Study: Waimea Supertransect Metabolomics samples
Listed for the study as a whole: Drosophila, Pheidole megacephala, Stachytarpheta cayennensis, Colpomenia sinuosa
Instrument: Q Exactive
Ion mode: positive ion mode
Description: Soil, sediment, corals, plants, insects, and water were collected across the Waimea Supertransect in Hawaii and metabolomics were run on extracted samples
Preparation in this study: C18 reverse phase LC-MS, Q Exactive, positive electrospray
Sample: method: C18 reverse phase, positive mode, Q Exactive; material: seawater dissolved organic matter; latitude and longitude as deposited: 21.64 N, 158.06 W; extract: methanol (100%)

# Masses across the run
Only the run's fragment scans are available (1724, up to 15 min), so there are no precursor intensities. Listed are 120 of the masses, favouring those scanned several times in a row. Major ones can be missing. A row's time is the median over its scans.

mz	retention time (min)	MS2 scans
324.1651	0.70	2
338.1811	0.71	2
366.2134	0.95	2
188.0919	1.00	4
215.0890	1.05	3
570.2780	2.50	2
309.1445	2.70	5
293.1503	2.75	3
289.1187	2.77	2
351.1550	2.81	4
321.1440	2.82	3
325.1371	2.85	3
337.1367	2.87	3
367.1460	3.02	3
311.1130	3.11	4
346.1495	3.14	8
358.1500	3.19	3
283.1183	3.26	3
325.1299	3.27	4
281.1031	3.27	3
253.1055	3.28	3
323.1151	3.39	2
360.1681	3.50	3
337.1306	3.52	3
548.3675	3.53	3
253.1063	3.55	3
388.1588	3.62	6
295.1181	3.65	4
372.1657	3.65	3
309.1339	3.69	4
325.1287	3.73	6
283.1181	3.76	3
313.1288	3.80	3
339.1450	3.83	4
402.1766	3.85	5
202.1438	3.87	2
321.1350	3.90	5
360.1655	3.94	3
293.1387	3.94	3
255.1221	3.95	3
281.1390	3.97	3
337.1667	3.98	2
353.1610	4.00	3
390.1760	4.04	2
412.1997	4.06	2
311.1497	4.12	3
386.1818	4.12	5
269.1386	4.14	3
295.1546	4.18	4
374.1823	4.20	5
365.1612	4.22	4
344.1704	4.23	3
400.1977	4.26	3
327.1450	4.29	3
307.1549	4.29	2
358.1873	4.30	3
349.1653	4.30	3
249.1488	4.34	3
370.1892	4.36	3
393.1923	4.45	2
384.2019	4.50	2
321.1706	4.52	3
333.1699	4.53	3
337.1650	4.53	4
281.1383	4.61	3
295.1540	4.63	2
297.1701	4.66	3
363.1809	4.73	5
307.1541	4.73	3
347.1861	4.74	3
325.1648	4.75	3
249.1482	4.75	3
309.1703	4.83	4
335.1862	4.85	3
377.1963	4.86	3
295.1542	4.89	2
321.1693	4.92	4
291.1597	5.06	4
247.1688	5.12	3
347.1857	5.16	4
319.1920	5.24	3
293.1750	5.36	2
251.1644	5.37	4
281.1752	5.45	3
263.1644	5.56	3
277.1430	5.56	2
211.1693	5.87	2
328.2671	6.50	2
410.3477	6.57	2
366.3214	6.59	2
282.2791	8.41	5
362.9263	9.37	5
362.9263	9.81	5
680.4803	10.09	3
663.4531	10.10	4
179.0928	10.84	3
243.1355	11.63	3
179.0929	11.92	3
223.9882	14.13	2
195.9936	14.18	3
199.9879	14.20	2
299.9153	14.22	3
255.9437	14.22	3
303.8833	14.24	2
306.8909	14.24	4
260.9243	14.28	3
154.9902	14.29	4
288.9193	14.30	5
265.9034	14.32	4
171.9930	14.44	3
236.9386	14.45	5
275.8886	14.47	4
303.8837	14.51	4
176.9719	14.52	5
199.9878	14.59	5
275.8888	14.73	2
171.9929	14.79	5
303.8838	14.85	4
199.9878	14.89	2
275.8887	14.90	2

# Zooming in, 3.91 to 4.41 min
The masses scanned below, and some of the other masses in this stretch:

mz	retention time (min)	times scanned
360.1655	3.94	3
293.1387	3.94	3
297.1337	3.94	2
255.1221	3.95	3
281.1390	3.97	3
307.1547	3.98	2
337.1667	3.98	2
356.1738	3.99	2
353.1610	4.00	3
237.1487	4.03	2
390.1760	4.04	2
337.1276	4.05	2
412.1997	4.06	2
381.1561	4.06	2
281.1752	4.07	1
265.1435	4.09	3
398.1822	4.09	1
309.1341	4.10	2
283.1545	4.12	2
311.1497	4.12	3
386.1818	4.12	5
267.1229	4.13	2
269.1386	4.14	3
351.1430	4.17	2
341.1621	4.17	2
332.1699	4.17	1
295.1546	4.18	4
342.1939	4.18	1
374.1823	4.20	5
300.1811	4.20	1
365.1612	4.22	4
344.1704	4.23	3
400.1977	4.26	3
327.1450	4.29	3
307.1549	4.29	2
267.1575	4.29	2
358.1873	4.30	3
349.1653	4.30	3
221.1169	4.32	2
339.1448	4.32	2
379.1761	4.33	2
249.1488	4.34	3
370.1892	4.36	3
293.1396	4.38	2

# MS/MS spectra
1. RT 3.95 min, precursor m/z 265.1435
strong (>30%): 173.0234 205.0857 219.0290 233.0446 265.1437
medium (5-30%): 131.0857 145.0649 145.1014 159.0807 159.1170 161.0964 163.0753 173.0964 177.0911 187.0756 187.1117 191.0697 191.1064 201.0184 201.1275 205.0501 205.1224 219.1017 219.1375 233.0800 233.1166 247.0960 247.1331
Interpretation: Ion formula C15H21O4+; adduct and structure open. Estimated probability 1.00.
Peak assignments:
  265.1437 C15H21O4+ (precursor)
  247.1331 C15H19O3+
  233.1166 C14H17O3+
  219.1375 C14H19O2+
  219.1017 C13H15O3+
  205.1224 C13H17O2+
  205.0857 C12H13O3+
  201.1275 C14H17O+
  191.1064 C12H15O2+
  187.1117 C13H15O+
  187.0756 C12H11O2+
  177.0911 C11H13O2+
  173.0964 C12H13O+
  163.0753 C10H11O2+
  161.0964 C11H13O+
  159.1170 C12H15+
  159.0807 C11H11O+
  145.1014 C11H13+
  145.0649 C10H9O+
  131.0857 C10H11+

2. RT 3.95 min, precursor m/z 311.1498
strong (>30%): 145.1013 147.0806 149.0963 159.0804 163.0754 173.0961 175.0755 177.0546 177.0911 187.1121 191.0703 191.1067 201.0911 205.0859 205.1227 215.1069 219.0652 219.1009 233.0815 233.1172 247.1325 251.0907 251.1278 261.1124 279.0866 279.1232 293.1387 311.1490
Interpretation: Likely formula C16H22O6 ([M+H]+, ion C16H23O6+). Estimated probability 0.95.
Peak assignments:
  311.1490 C16H23O6+ (precursor)
  293.1387 C16H21O5+
  279.1232 C15H19O5+
  261.1124 C15H17O4+
  251.1278 C14H19O4+
  247.1325 C15H19O3+
  233.1172 C14H17O3+
  233.0815 C13H13O4+
  215.1069 C14H15O2+
  205.1227 C13H17O2+
  205.0859 C12H13O3+
  201.0911 C13H13O2+
  191.1067 C12H15O2+
  191.0703 C11H11O3+
  187.1121 C13H15O+
  177.0911 C11H13O2+
  177.0546 C10H9O3+
  175.0755 C11H11O2+
  173.0961 C12H13O+
  163.0754 C10H11O2+
  159.0804 C11H11O+
  149.0963 C10H13O+
  147.0806 C10H11O+
  145.1013 C11H13+

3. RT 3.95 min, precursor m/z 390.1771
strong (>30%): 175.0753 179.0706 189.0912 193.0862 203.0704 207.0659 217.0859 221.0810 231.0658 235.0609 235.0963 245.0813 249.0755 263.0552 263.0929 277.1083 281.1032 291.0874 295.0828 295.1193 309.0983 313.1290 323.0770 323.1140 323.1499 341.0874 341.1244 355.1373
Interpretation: Likely formula C17H24O9 ([M+NH4]+, ion C17H28NO9+). This scan alone may not settle the call. Estimated probability 0.71.
Peak assignments:
  341.1244 C16H21O8+
  323.1140 C16H19O7+
  313.1290 C15H21O7+
  309.0983 C15H17O7+
  295.1193 C15H19O6+
  295.0828 C14H15O7+
  291.0874 C15H15O6+
  281.1032 C14H17O6+
  277.1083 C15H17O5+
  263.0929 C14H15O5+
  245.0813 C14H13O4+
  207.0659 C11H11O4+
  203.0704 C12H11O3+
  193.0862 C11H13O3+
  189.0912 C12H13O2+
  179.0706 C10H11O3+
  175.0753 C11H11O2+

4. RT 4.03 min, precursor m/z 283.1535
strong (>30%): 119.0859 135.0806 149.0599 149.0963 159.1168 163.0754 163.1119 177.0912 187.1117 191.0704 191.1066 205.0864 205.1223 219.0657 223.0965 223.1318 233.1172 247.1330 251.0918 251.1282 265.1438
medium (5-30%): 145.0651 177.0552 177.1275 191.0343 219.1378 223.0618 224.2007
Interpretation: Likely formula C15H22O5 ([M+H]+, ion C15H23O5+). Estimated probability 0.94.
Peak assignments:
  265.1438 C15H21O4+
  251.1282 C14H19O4+
  247.1330 C15H19O3+
  233.1172 C14H17O3+
  223.0965 C12H15O4+
  219.1378 C14H19O2+
  205.1223 C13H17O2+
  205.0864 C12H13O3+
  191.1066 C12H15O2+
  187.1117 C13H15O+
  177.1275 C12H17O+
  177.0912 C11H13O2+
  163.1119 C11H15O+
  163.0754 C10H11O2+
  159.1168 C12H15+
  149.0963 C10H13O+
  149.0599 C9H9O2+
  145.0651 C10H9O+
  135.0806 C9H11O+
  119.0859 C9H11+

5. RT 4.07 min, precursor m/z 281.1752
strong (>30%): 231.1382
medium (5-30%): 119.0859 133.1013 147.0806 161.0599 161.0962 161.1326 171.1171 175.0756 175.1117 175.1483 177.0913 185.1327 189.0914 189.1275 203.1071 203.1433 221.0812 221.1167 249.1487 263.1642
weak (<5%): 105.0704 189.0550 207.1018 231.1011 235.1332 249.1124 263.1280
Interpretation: Likely formula C16H24O4 ([M+H]+, ion C16H25O4+). Estimated probability 0.95.
Peak assignments:
  263.1642 C16H23O3+
  249.1487 C15H21O3+
  235.1332 C14H19O3+
  231.1382 C15H19O2+
  221.1167 C13H17O3+
  207.1018 C12H15O3+
  203.1433 C14H19O+
  203.1071 C13H15O2+
  189.1275 C13H17O+
  185.1327 C14H17+
  177.0913 C11H13O2+
  175.1483 C13H19+
  175.1117 C12H15O+
  171.1171 C13H15+
  161.1326 C12H17+
  161.0962 C11H13O+
  147.0806 C10H11O+
  133.1013 C10H13+
  119.0859 C9H11+

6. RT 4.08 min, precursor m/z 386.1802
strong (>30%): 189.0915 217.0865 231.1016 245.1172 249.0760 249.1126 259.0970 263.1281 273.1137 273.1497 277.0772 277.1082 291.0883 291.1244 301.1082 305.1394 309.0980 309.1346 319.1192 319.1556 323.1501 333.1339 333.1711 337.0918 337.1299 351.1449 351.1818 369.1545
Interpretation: Likely formula C18H24O8 ([M+NH4]+, ion C18H28NO8+). Estimated probability 0.95.
Peak assignments:
  369.1545 C18H25O8+
  351.1449 C18H23O7+
  337.1299 C17H21O7+
  333.1339 C18H21O6+
  323.1501 C17H23O6+
  319.1192 C17H19O6+
  309.1346 C16H21O6+
  309.0980 C15H17O7+
  305.1394 C17H21O5+
  301.1082 C17H17O5+
  291.1244 C16H19O5+
  291.0883 C15H15O6+
  277.1082 C15H17O5+
  273.1497 C17H21O3+
  273.1137 C16H17O4+
  263.1281 C15H19O4+
  259.0970 C15H15O4+
  249.1126 C14H17O4+
  245.1172 C15H17O3+
  189.0915 C12H13O2+

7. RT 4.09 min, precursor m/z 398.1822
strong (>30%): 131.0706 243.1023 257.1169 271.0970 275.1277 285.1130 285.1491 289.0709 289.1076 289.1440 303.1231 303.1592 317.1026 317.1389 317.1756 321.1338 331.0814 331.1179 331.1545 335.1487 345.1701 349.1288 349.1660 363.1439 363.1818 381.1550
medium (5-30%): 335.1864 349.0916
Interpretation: Likely formula C19H24O8 ([M+NH4]+, ion C19H28NO8+). Estimated probability 0.96.
Peak assignments:
  381.1550 C19H25O8+
  363.1439 C19H23O7+
  349.1288 C18H21O7+
  335.1487 C18H23O6+
  331.1179 C18H19O6+
  321.1338 C17H21O6+
  317.1389 C18H21O5+
  317.1026 C17H17O6+
  303.1592 C18H23O4+
  303.1231 C17H19O5+
  289.1440 C17H21O4+
  289.1076 C16H17O5+
  285.1491 C18H21O3+
  285.1130 C17H17O4+
  275.1277 C16H19O4+
  271.0970 C16H15O4+
  257.1169 C16H17O3+
  131.0706 C6H11O3+

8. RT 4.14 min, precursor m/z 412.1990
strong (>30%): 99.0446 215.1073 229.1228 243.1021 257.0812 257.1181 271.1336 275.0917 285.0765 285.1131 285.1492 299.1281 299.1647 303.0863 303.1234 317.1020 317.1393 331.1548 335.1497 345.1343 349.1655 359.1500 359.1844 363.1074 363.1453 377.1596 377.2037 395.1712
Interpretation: Likely formula C20H26O8 ([M+NH4]+, ion C20H30NO8+). Estimated probability 0.95.
Peak assignments:
  395.1712 C20H27O8+
  377.1596 C20H25O7+
  363.1453 C19H23O7+
  359.1500 C20H23O6+
  349.1655 C19H25O6+
  345.1343 C19H21O6+
  335.1497 C18H23O6+
  331.1548 C19H23O5+
  317.1393 C18H21O5+
  317.1020 C17H17O6+
  303.1234 C17H19O5+
  299.1647 C19H23O3+
  299.1281 C18H19O4+
  285.1492 C18H21O3+
  285.1131 C17H17O4+
  271.1336 C17H19O3+
  229.1228 C15H17O2+
  215.1073 C14H15O2+
  99.0446 C5H7O2+

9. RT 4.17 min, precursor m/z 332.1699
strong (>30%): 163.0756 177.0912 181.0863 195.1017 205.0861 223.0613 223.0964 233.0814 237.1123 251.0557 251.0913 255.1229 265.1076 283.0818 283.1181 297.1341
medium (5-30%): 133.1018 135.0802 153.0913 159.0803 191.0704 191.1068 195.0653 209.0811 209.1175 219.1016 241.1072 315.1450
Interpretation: Likely formula C15H22O7 ([M+NH4]+, ion C15H26NO7+). Estimated probability 0.96.
Peak assignments:
  315.1450 C15H23O7+
  297.1341 C15H21O6+
  283.1181 C14H19O6+
  265.1076 C14H17O5+
  255.1229 C13H19O5+
  251.0913 C13H15O5+
  241.1072 C12H17O5+
  237.1123 C13H17O4+
  233.0814 C13H13O4+
  223.0964 C12H15O4+
  219.1016 C13H15O3+
  209.1175 C12H17O3+
  205.0861 C12H13O3+
  195.1017 C11H15O3+
  191.1068 C12H15O2+
  181.0863 C10H13O3+
  177.0912 C11H13O2+
  163.0756 C10H11O2+
  159.0803 C11H11O+
  153.0913 C9H13O2+
  135.0802 C9H11O+
  133.1018 C10H13+

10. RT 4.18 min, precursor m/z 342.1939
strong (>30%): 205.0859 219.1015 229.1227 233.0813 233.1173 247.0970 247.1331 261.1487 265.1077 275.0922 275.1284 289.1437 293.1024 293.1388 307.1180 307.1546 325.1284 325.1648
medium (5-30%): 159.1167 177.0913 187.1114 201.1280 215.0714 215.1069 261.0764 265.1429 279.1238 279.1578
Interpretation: Likely formula C17H24O6 ([M+NH4]+, ion C17H28NO6+). Estimated probability 0.98.
Peak assignments:
  325.1648 C17H25O6+
  307.1546 C17H23O5+
  293.1388 C16H21O5+
  289.1437 C17H21O4+
  279.1238 C15H19O5+
  275.1284 C16H19O4+
  265.1429 C15H21O4+
  265.1077 C14H17O5+
  261.1487 C16H21O3+
  247.1331 C15H19O3+
  247.0970 C14H15O4+
  233.1173 C14H17O3+
  229.1227 C15H17O2+
  215.1069 C14H15O2+
  201.1280 C14H17O+
  187.1114 C13H15O+
  177.0913 C11H13O2+
  159.1167 C12H15+

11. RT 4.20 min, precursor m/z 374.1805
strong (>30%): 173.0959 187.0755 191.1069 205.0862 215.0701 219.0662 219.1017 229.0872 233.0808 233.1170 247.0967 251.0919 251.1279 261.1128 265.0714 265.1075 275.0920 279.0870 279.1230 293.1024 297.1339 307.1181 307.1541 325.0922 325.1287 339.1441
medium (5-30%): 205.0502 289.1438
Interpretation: Likely formula C17H24O8 ([M+NH4]+, ion C17H28NO8+). Estimated probability 0.99.
Peak assignments:
  339.1441 C17H23O7+
  325.1287 C16H21O7+
  307.1181 C16H19O6+
  297.1339 C15H21O6+
  293.1024 C15H17O6+
  279.1230 C15H19O5+
  279.0870 C14H15O6+
  275.0920 C15H15O5+
  265.1075 C14H17O5+
  261.1128 C15H17O4+
  251.1279 C14H19O4+
  247.0967 C14H15O4+
  233.1170 C14H17O3+
  229.0872 C14H13O3+
  205.0862 C12H13O3+
  205.0502 C11H9O4+
  191.1069 C12H15O2+
  187.0755 C12H11O2+
  173.0959 C12H13O+

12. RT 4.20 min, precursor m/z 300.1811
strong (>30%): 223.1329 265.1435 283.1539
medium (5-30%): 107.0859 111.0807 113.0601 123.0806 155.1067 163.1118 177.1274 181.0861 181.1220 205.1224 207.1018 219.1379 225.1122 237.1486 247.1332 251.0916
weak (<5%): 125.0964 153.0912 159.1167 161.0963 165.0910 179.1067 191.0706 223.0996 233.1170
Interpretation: Likely formula C15H22O5 ([M+NH4]+, ion C15H26NO5+). Estimated probability 0.98.
Peak assignments:
  283.1539 C15H23O5+
  265.1435 C15H21O4+
  247.1332 C15H19O3+
  237.1486 C14H21O3+
  225.1122 C12H17O4+
  223.1329 C13H19O3+
  219.1379 C14H19O2+
  207.1018 C12H15O3+
  205.1224 C13H17O2+
  181.1220 C11H17O2+
  181.0861 C10H13O3+
  179.1067 C11H15O2+
  177.1274 C12H17O+
  165.0910 C10H13O2+
  163.1118 C11H15O+
  159.1167 C12H15+
  155.1067 C9H15O2+
  125.0964 C8H13O+
  123.0806 C8H11O+
  113.0601 C6H9O2+
  111.0807 C7H11O+
  107.0859 C8H11+

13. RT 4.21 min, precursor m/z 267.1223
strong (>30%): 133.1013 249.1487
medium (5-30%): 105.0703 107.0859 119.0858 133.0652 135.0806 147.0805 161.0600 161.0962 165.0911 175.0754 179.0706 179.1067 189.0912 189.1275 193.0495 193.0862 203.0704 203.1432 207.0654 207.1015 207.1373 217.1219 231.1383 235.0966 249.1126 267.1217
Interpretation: Ion formula C14H19O5+; adduct and structure open. Estimated probability 0.99.
Peak assignments:
  267.1217 C14H19O5+ (precursor)
  249.1126 C14H17O4+
  235.0966 C13H15O4+
  207.1015 C12H15O3+
  207.0654 C11H11O4+
  203.0704 C12H11O3+
  193.0862 C11H13O3+
  193.0495 C10H9O4+
  189.1275 C13H17O+
  189.0912 C12H13O2+
  179.1067 C11H15O2+
  179.0706 C10H11O3+
  175.0754 C11H11O2+
  165.0911 C10H13O2+
  161.0962 C11H13O+
  161.0600 C10H9O2+
  147.0805 C10H11O+
  135.0806 C9H11O+
  133.1013 C10H13+
  133.0652 C9H9O+
  119.0858 C9H11+
  107.0859 C8H11+
  105.0703 C8H9+

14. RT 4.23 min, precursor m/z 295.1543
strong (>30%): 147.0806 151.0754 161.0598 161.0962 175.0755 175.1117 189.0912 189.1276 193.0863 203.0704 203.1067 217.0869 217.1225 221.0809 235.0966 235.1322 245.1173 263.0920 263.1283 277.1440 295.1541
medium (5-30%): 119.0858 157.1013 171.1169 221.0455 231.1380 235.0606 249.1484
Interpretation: Likely formula C16H22O5 ([M+H]+, ion C16H23O5+). Estimated probability 0.85.
Peak assignments:
  295.1541 C16H23O5+ (precursor)
  277.1440 C16H21O4+
  263.1283 C15H19O4+
  249.1484 C15H21O3+
  245.1173 C15H17O3+
  235.0966 C13H15O4+
  231.1380 C15H19O2+
  221.0809 C12H13O4+
  217.1225 C14H17O2+
  217.0869 C13H13O3+
  203.1067 C13H15O2+
  193.0863 C11H13O3+
  189.1276 C13H17O+
  189.0912 C12H13O2+
  175.1117 C12H15O+
  175.0755 C11H11O2+
  171.1169 C13H15+
  161.0962 C11H13O+
  161.0598 C10H9O2+
  157.1013 C12H13+
  151.0754 C9H11O2+
  147.0806 C10H11O+
  119.0858 C9H11+

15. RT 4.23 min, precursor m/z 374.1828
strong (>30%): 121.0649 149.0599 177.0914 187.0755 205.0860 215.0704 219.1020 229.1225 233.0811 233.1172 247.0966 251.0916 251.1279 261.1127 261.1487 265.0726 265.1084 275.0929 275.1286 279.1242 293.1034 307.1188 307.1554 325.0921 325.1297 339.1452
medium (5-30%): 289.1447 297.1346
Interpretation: Likely formula C17H24O8 ([M+NH4]+, ion C17H28NO8+). Estimated probability 0.98.
Peak assignments:
  339.1452 C17H23O7+
  325.1297 C16H21O7+
  307.1188 C16H19O6+
  297.1346 C15H21O6+
  293.1034 C15H17O6+
  279.1242 C15H19O5+
  275.1286 C16H19O4+
  275.0929 C15H15O5+
  265.1084 C14H17O5+
  261.1487 C16H21O3+
  261.1127 C15H17O4+
  251.1279 C14H19O4+
  247.0966 C14H15O4+
  233.1172 C14H17O3+
  229.1225 C15H17O2+
  205.0860 C12H13O3+
  187.0755 C12H11O2+
  177.0914 C11H13O2+
  149.0599 C9H9O2+
  121.0649 C8H9O+

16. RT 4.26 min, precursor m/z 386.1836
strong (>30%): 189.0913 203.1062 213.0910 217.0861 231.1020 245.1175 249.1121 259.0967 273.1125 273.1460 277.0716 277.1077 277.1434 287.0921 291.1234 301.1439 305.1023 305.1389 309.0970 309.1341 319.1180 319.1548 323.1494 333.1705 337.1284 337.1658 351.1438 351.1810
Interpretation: Likely formula C18H24O8 ([M+NH4]+, ion C18H28NO8+). Estimated probability 0.98.
Peak assignments:
  351.1438 C18H23O7+
  337.1284 C17H21O7+
  323.1494 C17H23O6+
  319.1180 C17H19O6+
  309.1341 C16H21O6+
  309.0970 C15H17O7+
  305.1389 C17H21O5+
  305.1023 C16H17O6+
  291.1234 C16H19O5+
  287.0921 C16H15O5+
  277.1434 C16H21O4+
  277.1077 C15H17O5+
  273.1125 C16H17O4+
  259.0967 C15H15O4+
  249.1121 C14H17O4+
  245.1175 C15H17O3+
  203.1062 C13H15O2+
  189.0913 C12H13O2+

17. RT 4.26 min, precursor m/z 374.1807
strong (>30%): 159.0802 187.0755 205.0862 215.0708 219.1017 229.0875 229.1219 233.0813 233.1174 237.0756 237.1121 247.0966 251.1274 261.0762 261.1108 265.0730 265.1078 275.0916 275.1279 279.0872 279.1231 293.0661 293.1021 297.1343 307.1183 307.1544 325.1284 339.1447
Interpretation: Likely formula C17H24O8 ([M+NH4]+, ion C17H28NO8+). Estimated probability 0.99.
Peak assignments:
  339.1447 C17H23O7+
  325.1284 C16H21O7+
  307.1183 C16H19O6+
  297.1343 C15H21O6+
  293.1021 C15H17O6+
  279.1231 C15H19O5+
  279.0872 C14H15O6+
  275.1279 C16H19O4+
  275.0916 C15H15O5+
  265.1078 C14H17O5+
  261.0762 C14H13O5+
  251.1274 C14H19O4+
  247.0966 C14H15O4+
  237.1121 C13H17O4+
  233.1174 C14H17O3+
  229.1219 C15H17O2+
  229.0875 C14H13O3+
  205.0862 C12H13O3+
  187.0755 C12H11O2+
  159.0802 C11H11O+

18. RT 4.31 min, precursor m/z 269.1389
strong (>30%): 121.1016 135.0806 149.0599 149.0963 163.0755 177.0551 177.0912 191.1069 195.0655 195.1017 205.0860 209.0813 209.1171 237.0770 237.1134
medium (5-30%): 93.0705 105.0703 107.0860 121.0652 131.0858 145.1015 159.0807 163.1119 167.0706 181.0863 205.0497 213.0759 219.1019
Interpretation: Ion formula C14H21O5+; adduct and structure open. Estimated probability 1.00.
Peak assignments:
  237.1134 C13H17O4+
  219.1019 C13H15O3+
  213.0759 C10H13O5+
  209.1171 C12H17O3+
  209.0813 C11H13O4+
  205.0860 C12H13O3+
  195.1017 C11H15O3+
  195.0655 C10H11O4+
  191.1069 C12H15O2+
  181.0863 C10H13O3+
  177.0912 C11H13O2+
  167.0706 C9H11O3+
  163.1119 C11H15O+
  163.0755 C10H11O2+
  159.0807 C11H11O+
  149.0963 C10H13O+
  149.0599 C9H9O2+
  145.1015 C11H13+
  135.0806 C9H11O+
  131.0858 C10H11+
  121.1016 C9H13+
  121.0652 C8H9O+
  107.0860 C8H11+
  105.0703 C8H9+
  93.0705 C7H9+

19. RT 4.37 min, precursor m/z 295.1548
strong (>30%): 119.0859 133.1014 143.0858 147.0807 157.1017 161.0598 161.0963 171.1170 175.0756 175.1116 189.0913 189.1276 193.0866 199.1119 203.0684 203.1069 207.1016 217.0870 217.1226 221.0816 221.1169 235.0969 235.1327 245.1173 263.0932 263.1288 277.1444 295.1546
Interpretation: Ion formula C16H23O5+; adduct and structure open. Estimated probability 1.00.
Peak assignments:
  295.1546 C16H23O5+ (precursor)
  277.1444 C16H21O4+
  263.1288 C15H19O4+
  245.1173 C15H17O3+
  235.1327 C14H19O3+
  235.0969 C13H15O4+
  221.1169 C13H17O3+
  221.0816 C12H13O4+
  217.1226 C14H17O2+
  217.0870 C13H13O3+
  207.1016 C12H15O3+
  203.1069 C13H15O2+
  199.1119 C14H15O+
  193.0866 C11H13O3+
  189.1276 C13H17O+
  189.0913 C12H13O2+
  175.1116 C12H15O+
  175.0756 C11H11O2+
  171.1170 C13H15+
  161.0963 C11H13O+
  161.0598 C10H9O2+
  157.1017 C12H13+
  147.0807 C10H11O+
  143.0858 C11H11+
  133.1014 C10H13+
  119.0859 C9H11+

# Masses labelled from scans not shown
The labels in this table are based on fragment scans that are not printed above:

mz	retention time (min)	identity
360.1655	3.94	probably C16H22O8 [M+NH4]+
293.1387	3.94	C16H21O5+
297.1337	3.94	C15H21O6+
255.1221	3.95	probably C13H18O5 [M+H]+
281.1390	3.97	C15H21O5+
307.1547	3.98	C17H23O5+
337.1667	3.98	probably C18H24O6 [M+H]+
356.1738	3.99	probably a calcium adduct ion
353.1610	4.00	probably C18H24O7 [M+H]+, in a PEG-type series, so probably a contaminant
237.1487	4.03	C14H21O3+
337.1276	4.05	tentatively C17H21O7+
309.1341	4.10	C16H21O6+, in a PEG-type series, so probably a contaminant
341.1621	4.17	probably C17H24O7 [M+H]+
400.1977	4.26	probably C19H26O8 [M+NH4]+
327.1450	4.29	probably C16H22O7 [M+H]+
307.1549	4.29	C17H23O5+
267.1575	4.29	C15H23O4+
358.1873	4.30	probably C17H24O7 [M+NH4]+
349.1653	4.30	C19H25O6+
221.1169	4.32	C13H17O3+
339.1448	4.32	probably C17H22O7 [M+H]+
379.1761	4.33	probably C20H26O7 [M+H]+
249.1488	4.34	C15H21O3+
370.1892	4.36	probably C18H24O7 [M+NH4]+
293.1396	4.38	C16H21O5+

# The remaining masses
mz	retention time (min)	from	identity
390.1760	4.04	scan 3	probably C17H24O9 [M+NH4]+
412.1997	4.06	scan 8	probably C20H26O8 [M+NH4]+
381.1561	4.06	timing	probably [M+H]+ of the molecule that gives 398.1822 (C19H24O8)
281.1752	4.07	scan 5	probably C16H24O4 [M+H]+
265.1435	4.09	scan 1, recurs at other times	C15H21O4+ (perhaps background, or a peak's tail)
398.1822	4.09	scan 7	probably C19H24O8 [M+NH4]+
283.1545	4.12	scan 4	probably C15H22O5 [M+H]+
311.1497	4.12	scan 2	probably C16H22O6 [M+H]+
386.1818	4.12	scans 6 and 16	probably C18H24O8 [M+NH4]+
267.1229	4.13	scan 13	C14H19O5+
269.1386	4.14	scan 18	C14H21O5+
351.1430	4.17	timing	probably [M+H-H2O]+ of the molecule that gives 386.1818 (C18H24O8)
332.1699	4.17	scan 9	probably C15H22O7 [M+NH4]+
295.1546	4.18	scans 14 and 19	probably C16H22O5 [M+H]+
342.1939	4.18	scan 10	probably C17H24O6 [M+NH4]+
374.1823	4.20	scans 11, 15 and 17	probably C17H24O8 [M+NH4]+
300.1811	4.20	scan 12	probably C15H22O5 [M+NH4]+
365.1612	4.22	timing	probably [M+H-H2O]+ of the molecule that gives 400.1977 (C19H26O8)
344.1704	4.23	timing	probably [M+NH4]+ of the molecule that gives 327.1450 (C16H22O7)

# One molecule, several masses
- At 4.09 min, 2 masses probably come from one molecule, C19H24O8: 398.1822 [M+NH4]+ and 381.1561 [M+H]+.
- At 4.12 min, 2 masses probably come from one molecule, C18H24O8: 386.1818 [M+NH4]+ and 351.1430 [M+H-H2O]+.
- At 4.26 min, 2 masses probably come from one molecule, C19H26O8: 400.1977 [M+NH4]+ and 365.1612 [M+H-H2O]+.
- At 4.29 min, 2 masses probably come from one molecule, C16H22O7: 327.1450 [M+H]+ and 344.1704 [M+NH4]+.